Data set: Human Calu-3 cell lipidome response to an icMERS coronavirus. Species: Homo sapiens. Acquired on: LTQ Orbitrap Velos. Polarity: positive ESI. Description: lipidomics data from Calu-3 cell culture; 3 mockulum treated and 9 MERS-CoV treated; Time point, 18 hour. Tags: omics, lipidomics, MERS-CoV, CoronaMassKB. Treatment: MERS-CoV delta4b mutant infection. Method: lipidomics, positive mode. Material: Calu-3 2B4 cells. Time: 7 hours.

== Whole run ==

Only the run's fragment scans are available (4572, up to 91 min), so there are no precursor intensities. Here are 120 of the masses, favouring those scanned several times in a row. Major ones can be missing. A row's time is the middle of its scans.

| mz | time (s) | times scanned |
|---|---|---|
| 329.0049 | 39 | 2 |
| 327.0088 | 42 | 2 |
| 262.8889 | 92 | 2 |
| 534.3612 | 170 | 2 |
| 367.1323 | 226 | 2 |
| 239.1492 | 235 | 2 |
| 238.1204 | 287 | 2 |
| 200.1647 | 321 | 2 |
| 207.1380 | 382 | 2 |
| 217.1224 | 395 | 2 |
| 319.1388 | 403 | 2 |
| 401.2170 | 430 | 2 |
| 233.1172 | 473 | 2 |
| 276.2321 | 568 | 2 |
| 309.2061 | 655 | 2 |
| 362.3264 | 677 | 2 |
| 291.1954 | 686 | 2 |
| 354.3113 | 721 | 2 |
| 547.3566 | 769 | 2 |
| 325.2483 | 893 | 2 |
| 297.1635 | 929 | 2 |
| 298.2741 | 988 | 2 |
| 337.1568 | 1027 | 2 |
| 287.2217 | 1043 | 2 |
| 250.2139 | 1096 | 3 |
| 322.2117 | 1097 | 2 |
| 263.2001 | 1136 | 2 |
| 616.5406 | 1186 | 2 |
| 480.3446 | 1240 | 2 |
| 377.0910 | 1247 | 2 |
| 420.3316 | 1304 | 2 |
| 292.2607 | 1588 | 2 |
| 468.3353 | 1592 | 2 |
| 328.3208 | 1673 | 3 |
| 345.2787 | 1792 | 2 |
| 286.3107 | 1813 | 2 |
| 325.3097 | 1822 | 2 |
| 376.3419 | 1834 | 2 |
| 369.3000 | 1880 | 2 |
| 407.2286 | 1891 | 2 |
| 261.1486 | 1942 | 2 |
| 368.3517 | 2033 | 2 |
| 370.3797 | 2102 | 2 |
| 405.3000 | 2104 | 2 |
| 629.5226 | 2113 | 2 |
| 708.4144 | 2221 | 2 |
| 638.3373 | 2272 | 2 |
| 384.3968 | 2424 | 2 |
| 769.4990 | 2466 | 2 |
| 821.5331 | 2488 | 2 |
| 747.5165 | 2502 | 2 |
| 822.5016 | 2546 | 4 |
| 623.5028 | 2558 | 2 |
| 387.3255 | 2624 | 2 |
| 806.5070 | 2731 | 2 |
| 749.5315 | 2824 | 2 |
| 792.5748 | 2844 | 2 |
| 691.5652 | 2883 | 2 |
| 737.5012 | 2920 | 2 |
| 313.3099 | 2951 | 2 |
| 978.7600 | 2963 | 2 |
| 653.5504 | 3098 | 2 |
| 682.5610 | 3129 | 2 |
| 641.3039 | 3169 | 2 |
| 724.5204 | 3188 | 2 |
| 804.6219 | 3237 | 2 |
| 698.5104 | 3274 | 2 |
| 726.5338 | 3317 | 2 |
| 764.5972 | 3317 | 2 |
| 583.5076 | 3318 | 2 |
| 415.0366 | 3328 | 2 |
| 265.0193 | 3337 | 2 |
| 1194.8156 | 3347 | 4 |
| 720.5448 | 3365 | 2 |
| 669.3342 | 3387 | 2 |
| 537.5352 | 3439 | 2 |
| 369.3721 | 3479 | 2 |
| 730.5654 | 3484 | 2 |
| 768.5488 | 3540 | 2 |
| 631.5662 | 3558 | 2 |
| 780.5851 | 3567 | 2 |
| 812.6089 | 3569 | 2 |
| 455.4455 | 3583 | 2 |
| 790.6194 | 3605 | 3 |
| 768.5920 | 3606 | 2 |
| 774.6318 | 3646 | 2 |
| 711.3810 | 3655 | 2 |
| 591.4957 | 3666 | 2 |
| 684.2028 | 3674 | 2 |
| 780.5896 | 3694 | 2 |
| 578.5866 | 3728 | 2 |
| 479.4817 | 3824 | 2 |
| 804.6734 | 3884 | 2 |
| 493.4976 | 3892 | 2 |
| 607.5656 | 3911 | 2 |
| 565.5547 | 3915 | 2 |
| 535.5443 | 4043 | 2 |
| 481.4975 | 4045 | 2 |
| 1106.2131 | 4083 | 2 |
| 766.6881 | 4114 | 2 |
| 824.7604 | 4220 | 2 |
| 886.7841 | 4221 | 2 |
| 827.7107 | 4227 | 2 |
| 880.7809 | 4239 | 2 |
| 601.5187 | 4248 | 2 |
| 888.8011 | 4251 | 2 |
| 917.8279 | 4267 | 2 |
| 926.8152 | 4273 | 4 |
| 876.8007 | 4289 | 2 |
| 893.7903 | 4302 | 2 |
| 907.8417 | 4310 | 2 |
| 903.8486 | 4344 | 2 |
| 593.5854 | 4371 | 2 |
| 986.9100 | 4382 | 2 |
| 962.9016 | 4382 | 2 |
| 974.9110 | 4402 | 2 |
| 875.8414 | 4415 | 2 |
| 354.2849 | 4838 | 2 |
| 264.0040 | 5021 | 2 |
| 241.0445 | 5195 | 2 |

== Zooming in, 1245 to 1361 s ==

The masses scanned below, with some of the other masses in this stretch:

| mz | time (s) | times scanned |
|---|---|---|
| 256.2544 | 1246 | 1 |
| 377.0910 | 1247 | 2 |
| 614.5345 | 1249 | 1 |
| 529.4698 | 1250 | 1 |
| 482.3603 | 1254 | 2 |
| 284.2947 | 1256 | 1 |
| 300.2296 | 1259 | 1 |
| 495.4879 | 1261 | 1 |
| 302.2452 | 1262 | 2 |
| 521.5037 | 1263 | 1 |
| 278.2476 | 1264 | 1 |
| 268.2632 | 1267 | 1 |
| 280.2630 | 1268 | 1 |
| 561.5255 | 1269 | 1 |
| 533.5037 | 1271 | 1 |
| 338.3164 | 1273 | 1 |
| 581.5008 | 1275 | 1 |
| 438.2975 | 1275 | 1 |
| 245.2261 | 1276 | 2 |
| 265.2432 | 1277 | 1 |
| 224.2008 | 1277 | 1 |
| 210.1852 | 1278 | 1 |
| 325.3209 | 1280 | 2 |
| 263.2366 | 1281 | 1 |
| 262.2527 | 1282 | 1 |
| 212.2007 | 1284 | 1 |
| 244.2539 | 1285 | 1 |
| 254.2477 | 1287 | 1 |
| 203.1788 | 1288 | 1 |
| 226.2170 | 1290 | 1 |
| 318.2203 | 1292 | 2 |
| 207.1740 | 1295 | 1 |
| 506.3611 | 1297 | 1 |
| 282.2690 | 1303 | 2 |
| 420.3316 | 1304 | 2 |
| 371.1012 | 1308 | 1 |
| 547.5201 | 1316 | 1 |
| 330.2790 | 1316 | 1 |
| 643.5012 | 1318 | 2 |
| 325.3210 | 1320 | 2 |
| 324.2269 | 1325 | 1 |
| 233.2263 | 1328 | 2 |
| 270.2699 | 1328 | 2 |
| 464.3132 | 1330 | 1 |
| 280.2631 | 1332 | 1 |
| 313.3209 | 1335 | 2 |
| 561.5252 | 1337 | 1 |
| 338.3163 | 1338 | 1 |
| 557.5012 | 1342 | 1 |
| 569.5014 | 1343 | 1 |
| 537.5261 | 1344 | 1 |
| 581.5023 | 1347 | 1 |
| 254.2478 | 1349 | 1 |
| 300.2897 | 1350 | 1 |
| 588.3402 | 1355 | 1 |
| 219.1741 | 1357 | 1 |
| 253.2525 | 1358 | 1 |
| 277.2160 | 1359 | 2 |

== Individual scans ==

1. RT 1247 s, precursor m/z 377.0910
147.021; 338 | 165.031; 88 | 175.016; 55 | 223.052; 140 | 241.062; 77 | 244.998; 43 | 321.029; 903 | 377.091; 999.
Likely metal adduct ion. (p = 0.66)

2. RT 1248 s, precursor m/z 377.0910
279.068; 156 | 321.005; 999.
Probably not a sample metabolite as such: calcium adduct ion, CaC17H21O7+. A better scan would help confirm this. (p = 0.77)

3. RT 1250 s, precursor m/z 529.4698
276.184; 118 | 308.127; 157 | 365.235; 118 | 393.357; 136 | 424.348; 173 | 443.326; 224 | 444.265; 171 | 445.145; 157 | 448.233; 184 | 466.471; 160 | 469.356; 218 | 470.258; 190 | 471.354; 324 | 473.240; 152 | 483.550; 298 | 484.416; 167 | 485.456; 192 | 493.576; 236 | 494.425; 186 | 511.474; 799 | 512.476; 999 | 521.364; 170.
Ion formula C32H62N2NaO2+; adduct and structure open. Another ion of the same compound would help confirm this. Much of the strong signal is not assigned to this ion.

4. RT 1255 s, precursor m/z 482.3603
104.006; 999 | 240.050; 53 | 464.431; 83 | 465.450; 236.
Ion formula C24H53NO6P+; adduct and structure open. A better scan would help confirm this.

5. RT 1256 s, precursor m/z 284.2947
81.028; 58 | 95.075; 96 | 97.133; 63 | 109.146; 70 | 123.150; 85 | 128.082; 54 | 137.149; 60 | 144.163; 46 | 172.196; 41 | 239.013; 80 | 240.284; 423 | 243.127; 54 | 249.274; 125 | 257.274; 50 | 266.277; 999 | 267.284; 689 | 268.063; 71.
Best ion formula, uncertain: C18H38NO+. Much of the strong signal is not assigned to this ion.

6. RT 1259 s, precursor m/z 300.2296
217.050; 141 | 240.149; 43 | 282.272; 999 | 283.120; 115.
Ion formula C18H31NNaO+; adduct and structure open. Another ion of the same compound would help confirm this. Much of the strong signal is not assigned to this ion.

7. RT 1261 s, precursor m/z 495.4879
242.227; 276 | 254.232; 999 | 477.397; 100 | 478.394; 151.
Best ion formula, uncertain: C31H63N2O2+. A better scan would help confirm this. Much of the strong signal is not assigned to this ion.

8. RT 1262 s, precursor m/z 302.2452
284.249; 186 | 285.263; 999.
Ion formula C18H33NNaO+; adduct and structure open. Another ion of the same compound would help confirm this.

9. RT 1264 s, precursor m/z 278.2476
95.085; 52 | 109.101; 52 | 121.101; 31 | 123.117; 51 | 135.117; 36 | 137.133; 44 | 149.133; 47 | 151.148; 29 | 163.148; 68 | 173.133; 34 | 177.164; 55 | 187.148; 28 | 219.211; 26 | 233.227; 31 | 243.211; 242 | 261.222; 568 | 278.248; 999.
Ion formula C18H32NO+; adduct and structure open. (p = 0.98).
Peak assignments: 278.248 C18H32NO+ (precursor); 261.222 C18H29O+ (loss of NH3); 243.211 C18H27+ (loss of H2O + NH3); 233.227 C17H29+ (loss of CH3NO); 219.211 C16H27+ (loss of C2H5NO); 177.164 C13H21+ (loss of C5H11NO); 163.148 C12H19+ (loss of C6H13NO); 151.148 C11H19+ (loss of C7H13NO); 149.133 C11H17+ (loss of C7H15NO); 137.133 C10H17+ (loss of C8H15NO); 135.117 C10H15+ (loss of C8H17NO); 123.117 C9H15+ (loss of C9H17NO); 121.101 C9H13+ (loss of C9H19NO); 109.101 C8H13+ (loss of C10H19NO); 95.085 C7H11+ (loss of C11H21NO)

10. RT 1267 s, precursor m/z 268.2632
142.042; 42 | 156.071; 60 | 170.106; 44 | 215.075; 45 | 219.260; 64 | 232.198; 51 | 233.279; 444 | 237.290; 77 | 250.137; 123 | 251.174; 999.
Best ion formula, uncertain: C17H34NO+. A better scan would help confirm this. Much of the strong signal is not assigned to this ion.

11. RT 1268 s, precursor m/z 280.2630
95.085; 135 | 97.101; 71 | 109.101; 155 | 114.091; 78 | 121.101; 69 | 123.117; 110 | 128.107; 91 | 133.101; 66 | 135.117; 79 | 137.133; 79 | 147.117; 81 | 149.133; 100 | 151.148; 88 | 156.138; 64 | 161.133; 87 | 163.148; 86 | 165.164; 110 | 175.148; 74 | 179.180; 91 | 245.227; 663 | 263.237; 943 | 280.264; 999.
Ion formula C18H34NO+; adduct and structure open. (p = 1.00).
Peak assignments: 280.264 C18H34NO+ (precursor); 263.237 C18H31O+ (loss of NH3); 245.227 C18H29+ (loss of H2O + NH3); 179.180 C13H23+ (loss of C5H11NO); 165.164 C12H21+ (loss of C6H13NO); 163.148 C12H19+ (loss of C6H15NO); 156.138 C9H18NO+ (loss of C9H16); 151.148 C11H19+ (loss of C7H15NO); 149.133 C11H17+ (loss of C7H17NO); 147.117 C11H15+; 137.133 C10H17+ (loss of C8H17NO); 135.117 C10H15+ (loss of C8H19NO); 133.101 C10H13+; 128.107 C7H14NO+ (loss of C11H20); 123.117 C9H15+ (loss of C9H19NO); 121.101 C9H13+ (loss of C9H21NO); 114.091 C6H12NO+ (loss of C12H22); 109.101 C8H13+ (loss of C10H21NO); 97.101 C7H13+ (loss of C11H21NO); 95.085 C7H11+ (loss of C11H23NO)

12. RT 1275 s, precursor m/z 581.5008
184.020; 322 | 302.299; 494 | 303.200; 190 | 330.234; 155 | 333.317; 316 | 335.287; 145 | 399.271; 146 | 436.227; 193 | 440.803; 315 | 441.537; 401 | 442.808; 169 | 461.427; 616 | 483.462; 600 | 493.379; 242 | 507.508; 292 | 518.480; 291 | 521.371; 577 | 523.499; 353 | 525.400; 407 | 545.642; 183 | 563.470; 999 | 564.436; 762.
Best ion formula, uncertain: C36H66N2NaO2+. Another ion of the same compound would help confirm this.

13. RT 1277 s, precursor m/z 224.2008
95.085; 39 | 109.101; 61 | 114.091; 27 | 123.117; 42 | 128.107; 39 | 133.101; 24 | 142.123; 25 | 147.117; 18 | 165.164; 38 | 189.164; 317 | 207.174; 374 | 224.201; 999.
A weak lead: FA 14:2 amide, C14H25NO, [M+H]+. (p = 0.75).
Peak assignments: 224.201 C14H26NO+ (precursor); 207.174 C14H23O+ (loss of NH3); 189.164 C14H21+ (loss of H2O + NH3); 165.164 C12H21+ (loss of C2H5NO); 147.117 C11H15+; 142.123 C8H16NO+ (loss of C6H10); 128.107 C7H14NO+ (loss of C7H12); 123.117 C9H15+ (loss of C5H11NO); 114.091 C6H12NO+ (loss of C8H14); 109.101 C8H13+ (loss of C6H13NO); 95.085 C7H11+ (loss of C7H15NO)

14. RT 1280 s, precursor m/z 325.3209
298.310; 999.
Ion formula C20H41N2O+; adduct and structure open. (p = 0.98).
Peak assignments: 298.310 C19H40NO+ (loss of HCN)

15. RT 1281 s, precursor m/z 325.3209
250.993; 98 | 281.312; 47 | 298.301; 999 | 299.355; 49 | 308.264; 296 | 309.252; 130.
Ion formula C20H41N2O+; adduct and structure open. A better scan would help confirm this.

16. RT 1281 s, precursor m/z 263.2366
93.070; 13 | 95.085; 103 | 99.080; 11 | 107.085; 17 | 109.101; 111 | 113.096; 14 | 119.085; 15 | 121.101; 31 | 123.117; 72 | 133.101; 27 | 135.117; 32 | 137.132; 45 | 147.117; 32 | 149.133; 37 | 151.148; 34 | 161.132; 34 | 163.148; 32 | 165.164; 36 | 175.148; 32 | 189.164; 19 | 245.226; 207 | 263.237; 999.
Ion formula C18H31O+; adduct and structure open. (p = 1.00).
Peak assignments: 263.237 C18H31O+ (precursor); 245.226 C18H29+ (loss of H2O); 189.164 C14H21+ (loss of C4H10O); 175.148 C13H19+ (loss of C5H12O); 165.164 C12H21+ (loss of C6H10O); 163.148 C12H19+ (loss of C6H12O); 161.132 C12H17+ (loss of C6H14O); 151.148 C11H19+ (loss of C7H12O); 149.133 C11H17+ (loss of C7H14O); 147.117 C11H15+ (loss of C7H16O); 137.132 C10H17+ (loss of C8H14O); 135.117 C10H15+ (loss of C8H16O); 133.101 C10H13+ (loss of C8H18O); 123.117 C9H15+ (loss of C9H16O); 121.101 C9H13+ (loss of C9H18O); 119.085 C9H11+ (loss of C9H20O); 113.096 C7H13O+ (loss of C11H18); 109.101 C8H13+ (loss of C10H18O); 107.085 C8H11+ (loss of C10H20O); 99.080 C6H11O+ (loss of C12H20); 95.085 C7H11+ (loss of C11H20O); 93.070 C7H9+ (loss of C11H22O)

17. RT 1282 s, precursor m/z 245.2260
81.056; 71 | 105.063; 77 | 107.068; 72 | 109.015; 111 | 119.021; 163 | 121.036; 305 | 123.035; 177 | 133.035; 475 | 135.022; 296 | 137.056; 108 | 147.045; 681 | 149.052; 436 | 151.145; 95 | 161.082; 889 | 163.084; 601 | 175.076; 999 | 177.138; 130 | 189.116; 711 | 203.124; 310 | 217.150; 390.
Ion formula C18H29+; adduct and structure open. Another ion of the same compound would help confirm this. Much of the strong signal is not assigned to this ion.

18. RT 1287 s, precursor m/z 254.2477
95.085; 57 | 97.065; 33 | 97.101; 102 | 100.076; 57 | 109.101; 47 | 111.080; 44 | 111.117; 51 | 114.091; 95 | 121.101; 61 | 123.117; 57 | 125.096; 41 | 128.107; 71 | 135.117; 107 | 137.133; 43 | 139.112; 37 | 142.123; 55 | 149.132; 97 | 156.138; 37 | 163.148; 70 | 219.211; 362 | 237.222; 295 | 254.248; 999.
C16H32NO+; most likely C16H31NO as [M+H]+. No structure assigned. (p = 0.91). Likely class: Fatty Acyls.
Peak assignments: 254.248 C16H32NO+ (precursor); 237.222 C16H29O+ (loss of NH3); 219.211 C16H27+ (loss of H2O + NH3); 156.138 C9H18NO+ (loss of C7H14); 142.123 C8H16NO+ (loss of C8H16); 139.112 C9H15O+ (loss of C7H17N); 137.133 C10H17+ (loss of C6H15NO); 135.117 C10H15+; 128.107 C7H14NO+ (loss of C9H18); 125.096 C8H13O+ (loss of C8H19N); 123.117 C9H15+ (loss of C7H17NO); 121.101 C9H13+; 114.091 C6H12NO+ (loss of C10H20); 111.117 C8H15+ (loss of C8H17NO); 111.080 C7H11O+ (loss of C9H21N); 109.101 C8H13+ (loss of C8H19NO); 100.076 C5H10NO+ (loss of C11H22); 97.101 C7H13+ (loss of C9H19NO); 97.065 C6H9O+ (loss of C10H23N); 95.085 C7H11+ (loss of C9H21NO)

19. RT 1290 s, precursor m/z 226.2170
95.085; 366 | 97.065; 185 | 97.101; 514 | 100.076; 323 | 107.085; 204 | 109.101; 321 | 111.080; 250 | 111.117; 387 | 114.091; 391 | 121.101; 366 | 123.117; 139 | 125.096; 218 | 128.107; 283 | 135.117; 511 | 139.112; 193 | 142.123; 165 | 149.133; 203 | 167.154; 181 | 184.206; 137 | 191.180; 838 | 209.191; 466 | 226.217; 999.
Ion formula C14H28NO+; adduct and structure open. (p = 0.92).
Peak assignments: 226.217 C14H28NO+ (precursor); 209.191 C14H25O+ (loss of NH3); 191.180 C14H23+ (loss of H2O + NH3); 184.206 C12H26N+ (loss of C2H2O); 149.133 C11H17+; 142.123 C8H16NO+ (loss of C6H12); 139.112 C9H15O+ (loss of C5H13N); 128.107 C7H14NO+ (loss of C7H14); 125.096 C8H13O+ (loss of C6H15N); 123.117 C9H15+ (loss of C5H13NO); 121.101 C9H13+; 114.091 C6H12NO+ (loss of C8H16); 111.117 C8H15+ (loss of C6H13NO); 111.080 C7H11O+ (loss of C7H17N); 109.101 C8H13+ (loss of C6H15NO); 107.085 C8H11+; 100.076 C5H10NO+ (loss of C9H18); 97.101 C7H13+ (loss of C7H15NO); 97.065 C6H9O+ (loss of C8H19N); 95.085 C7H11+ (loss of C7H17NO)

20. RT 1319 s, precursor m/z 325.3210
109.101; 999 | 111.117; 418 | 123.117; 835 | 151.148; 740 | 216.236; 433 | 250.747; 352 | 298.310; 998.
Ion formula C20H41N2O+; adduct and structure open. (p = 0.99).
Peak assignments: 298.310 C19H40NO+ (loss of HCN); 151.148 C11H19+ (loss of C9H22N2O); 123.117 C9H15+; 111.117 C8H15+; 109.101 C8H13+

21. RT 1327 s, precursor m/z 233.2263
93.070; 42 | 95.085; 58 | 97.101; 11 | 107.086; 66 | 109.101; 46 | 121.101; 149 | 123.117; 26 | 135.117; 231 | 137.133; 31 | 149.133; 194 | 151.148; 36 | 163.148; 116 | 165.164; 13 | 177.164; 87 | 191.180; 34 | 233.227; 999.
Ion formula C17H29+; adduct and structure open. (p = 1.00).
Peak assignments: 233.227 C17H29+ (precursor); 191.180 C14H23+ (loss of C3H6); 177.164 C13H21+ (loss of C4H8); 165.164 C12H21+ (loss of C5H8); 163.148 C12H19+ (loss of C5H10); 151.148 C11H19+ (loss of C6H10); 149.133 C11H17+ (loss of C6H12); 137.133 C10H17+ (loss of C7H12); 135.117 C10H15+ (loss of C7H14); 123.117 C9H15+ (loss of C8H14); 121.101 C9H13+ (loss of C8H16); 109.101 C8H13+ (loss of C9H16); 107.086 C8H11+ (loss of C9H18); 97.101 C7H13+ (loss of C10H16); 95.085 C7H11+ (loss of C10H18); 93.070 C7H9+ (loss of C10H20)

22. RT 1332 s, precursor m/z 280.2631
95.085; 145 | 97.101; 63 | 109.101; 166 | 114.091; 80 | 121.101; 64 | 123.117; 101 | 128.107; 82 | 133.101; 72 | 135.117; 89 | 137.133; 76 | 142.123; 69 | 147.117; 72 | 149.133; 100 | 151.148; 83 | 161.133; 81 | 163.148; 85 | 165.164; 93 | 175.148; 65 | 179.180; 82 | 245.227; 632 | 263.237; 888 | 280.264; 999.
Ion formula C18H34NO+; adduct and structure open. (p = 1.00).
Peak assignments: 280.264 C18H34NO+ (precursor); 263.237 C18H31O+ (loss of NH3); 245.227 C18H29+ (loss of H2O + NH3); 179.180 C13H23+ (loss of C5H11NO); 165.164 C12H21+ (loss of C6H13NO); 163.148 C12H19+ (loss of C6H15NO); 151.148 C11H19+ (loss of C7H15NO); 149.133 C11H17+ (loss of C7H17NO); 147.117 C11H15+; 142.123 C8H16NO+ (loss of C10H18); 137.133 C10H17+ (loss of C8H17NO); 135.117 C10H15+ (loss of C8H19NO); 133.101 C10H13+; 128.107 C7H14NO+ (loss of C11H20); 123.117 C9H15+ (loss of C9H19NO); 121.101 C9H13+ (loss of C9H21NO); 114.091 C6H12NO+ (loss of C12H22); 109.101 C8H13+ (loss of C10H21NO); 97.101 C7H13+ (loss of C11H21NO); 95.085 C7H11+ (loss of C11H23NO)

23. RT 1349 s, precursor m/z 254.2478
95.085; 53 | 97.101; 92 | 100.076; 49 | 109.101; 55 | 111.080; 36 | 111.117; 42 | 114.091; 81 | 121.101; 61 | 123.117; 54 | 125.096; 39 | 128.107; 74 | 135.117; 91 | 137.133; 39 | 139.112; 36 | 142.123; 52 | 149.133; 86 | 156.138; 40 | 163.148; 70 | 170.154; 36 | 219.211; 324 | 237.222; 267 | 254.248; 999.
C16H32NO+; most likely C16H31NO as [M+H]+. No structure assigned. (p = 0.91).
Peak assignments: 254.248 C16H32NO+ (precursor); 237.222 C16H29O+ (loss of NH3); 219.211 C16H27+ (loss of H2O + NH3); 170.154 C10H20NO+ (loss of C6H12); 156.138 C9H18NO+ (loss of C7H14); 142.123 C8H16NO+ (loss of C8H16); 139.112 C9H15O+ (loss of C7H17N); 137.133 C10H17+ (loss of C6H15NO); 135.117 C10H15+; 128.107 C7H14NO+ (loss of C9H18); 125.096 C8H13O+ (loss of C8H19N); 123.117 C9H15+ (loss of C7H17NO); 121.101 C9H13+; 114.091 C6H12NO+ (loss of C10H20); 111.117 C8H15+ (loss of C8H17NO); 111.080 C7H11O+ (loss of C9H21N); 109.101 C8H13+ (loss of C8H19NO); 100.076 C5H10NO+ (loss of C11H22); 97.101 C7H13+ (loss of C9H19NO); 95.085 C7H11+ (loss of C9H21NO)

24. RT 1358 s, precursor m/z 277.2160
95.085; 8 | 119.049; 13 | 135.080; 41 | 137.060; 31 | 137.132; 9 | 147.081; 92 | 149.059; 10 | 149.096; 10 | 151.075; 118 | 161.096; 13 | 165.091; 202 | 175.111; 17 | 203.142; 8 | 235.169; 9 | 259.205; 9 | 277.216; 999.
Ion formula C18H29O2+; adduct and structure open. (p = 1.00).
Peak assignments: 277.216 C18H29O2+ (precursor); 259.205 C18H27O+ (loss of H2O); 235.169 C15H23O2+ (loss of C3H6); 203.142 C14H19O+ (loss of C4H10O); 175.111 C12H15O+ (loss of C6H14O); 165.091 C10H13O2+ (loss of C8H16); 161.096 C11H13O+ (loss of C7H16O); 151.075 C9H11O2+ (loss of C9H18); 149.096 C10H13O+ (loss of C8H16O); 149.059 C9H9O2+ (loss of C9H20); 147.081 C10H11O+ (loss of C8H18O); 137.132 C10H17+ (loss of C8H12O2); 137.060 C8H9O2+ (loss of C10H20); 135.080 C9H11O+ (loss of C9H18O); 119.049 C8H7O+ (loss of C10H22O); 95.085 C7H11+ (loss of C11H18O2)

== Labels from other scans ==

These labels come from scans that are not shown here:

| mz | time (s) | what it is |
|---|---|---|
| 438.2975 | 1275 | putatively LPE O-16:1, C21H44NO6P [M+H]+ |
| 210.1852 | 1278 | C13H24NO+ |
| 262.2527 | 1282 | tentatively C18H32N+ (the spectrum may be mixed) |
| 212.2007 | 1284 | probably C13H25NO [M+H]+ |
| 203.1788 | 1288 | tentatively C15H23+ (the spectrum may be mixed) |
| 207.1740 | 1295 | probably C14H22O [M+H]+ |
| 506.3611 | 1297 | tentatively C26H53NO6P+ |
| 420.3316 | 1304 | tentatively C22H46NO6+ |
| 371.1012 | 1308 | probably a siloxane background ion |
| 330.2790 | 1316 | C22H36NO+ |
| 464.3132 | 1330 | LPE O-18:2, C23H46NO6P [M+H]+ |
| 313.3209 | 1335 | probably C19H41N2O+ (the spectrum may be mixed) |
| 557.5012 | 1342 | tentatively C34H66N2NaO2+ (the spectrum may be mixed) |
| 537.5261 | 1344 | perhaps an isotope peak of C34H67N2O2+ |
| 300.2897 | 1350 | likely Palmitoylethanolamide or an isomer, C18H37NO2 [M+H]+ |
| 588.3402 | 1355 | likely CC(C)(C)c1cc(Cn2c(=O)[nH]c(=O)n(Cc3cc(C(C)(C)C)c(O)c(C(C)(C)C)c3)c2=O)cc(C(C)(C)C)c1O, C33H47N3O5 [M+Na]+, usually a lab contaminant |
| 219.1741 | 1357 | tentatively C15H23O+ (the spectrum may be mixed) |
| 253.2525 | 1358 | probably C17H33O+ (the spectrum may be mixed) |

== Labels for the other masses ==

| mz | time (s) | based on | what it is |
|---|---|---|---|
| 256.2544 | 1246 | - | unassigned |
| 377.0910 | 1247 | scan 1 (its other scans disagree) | probably a metal adduct ion |
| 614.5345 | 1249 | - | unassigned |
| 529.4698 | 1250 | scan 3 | probably C32H62N2NaO2+ (the spectrum may be mixed) |
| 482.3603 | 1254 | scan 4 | probably C24H53NO6P+ |
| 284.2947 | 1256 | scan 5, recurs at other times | tentatively C18H38NO+ (the spectrum may be mixed) (perhaps background, or a peak's tail) |
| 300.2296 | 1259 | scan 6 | probably C18H31NNaO+ (the spectrum may be mixed) |
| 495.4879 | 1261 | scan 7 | tentatively C31H63N2O2+ (the spectrum may be mixed) |
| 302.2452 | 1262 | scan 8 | probably C18H33NNaO+ |
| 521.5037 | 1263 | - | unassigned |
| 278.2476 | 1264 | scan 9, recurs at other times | C18H32NO+ (perhaps background, or a peak's tail) |
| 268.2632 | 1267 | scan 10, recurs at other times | tentatively C17H34NO+ (the spectrum may be mixed) (perhaps background, or a peak's tail) |
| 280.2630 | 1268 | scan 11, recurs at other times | C18H34NO+ (perhaps background, or a peak's tail) |
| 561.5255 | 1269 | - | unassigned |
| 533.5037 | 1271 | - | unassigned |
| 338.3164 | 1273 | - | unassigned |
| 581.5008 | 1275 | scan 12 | tentatively C36H66N2NaO2+ |
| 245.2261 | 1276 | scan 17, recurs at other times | probably C18H29+ (the spectrum may be mixed) (perhaps background, or a peak's tail) |
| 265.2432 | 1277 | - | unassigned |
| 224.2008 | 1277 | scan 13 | tentatively FA 14:2 amide, C14H25NO [M+H]+ |
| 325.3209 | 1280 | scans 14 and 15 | C20H41N2O+ |
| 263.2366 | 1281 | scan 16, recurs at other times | C18H31O+ (perhaps background, or a peak's tail) |
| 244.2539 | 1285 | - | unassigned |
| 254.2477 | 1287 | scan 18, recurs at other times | probably C16H31NO [M+H]+ (perhaps background, or a peak's tail) |
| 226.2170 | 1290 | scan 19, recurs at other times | C14H28NO+ (perhaps background, or a peak's tail) |
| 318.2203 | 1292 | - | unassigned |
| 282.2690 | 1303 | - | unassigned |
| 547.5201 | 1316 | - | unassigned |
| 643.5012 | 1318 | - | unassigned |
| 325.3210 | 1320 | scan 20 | C20H41N2O+ |
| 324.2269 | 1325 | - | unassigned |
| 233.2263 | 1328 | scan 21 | C17H29+ |
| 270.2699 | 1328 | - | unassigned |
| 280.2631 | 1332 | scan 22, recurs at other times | C18H34NO+ (perhaps background, or a peak's tail) |
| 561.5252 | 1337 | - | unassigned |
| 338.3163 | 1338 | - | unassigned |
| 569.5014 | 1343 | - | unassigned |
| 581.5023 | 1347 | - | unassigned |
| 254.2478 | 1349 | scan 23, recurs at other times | probably C16H31NO [M+H]+ (perhaps background, or a peak's tail) |
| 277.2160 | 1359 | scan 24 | C18H29O2+ |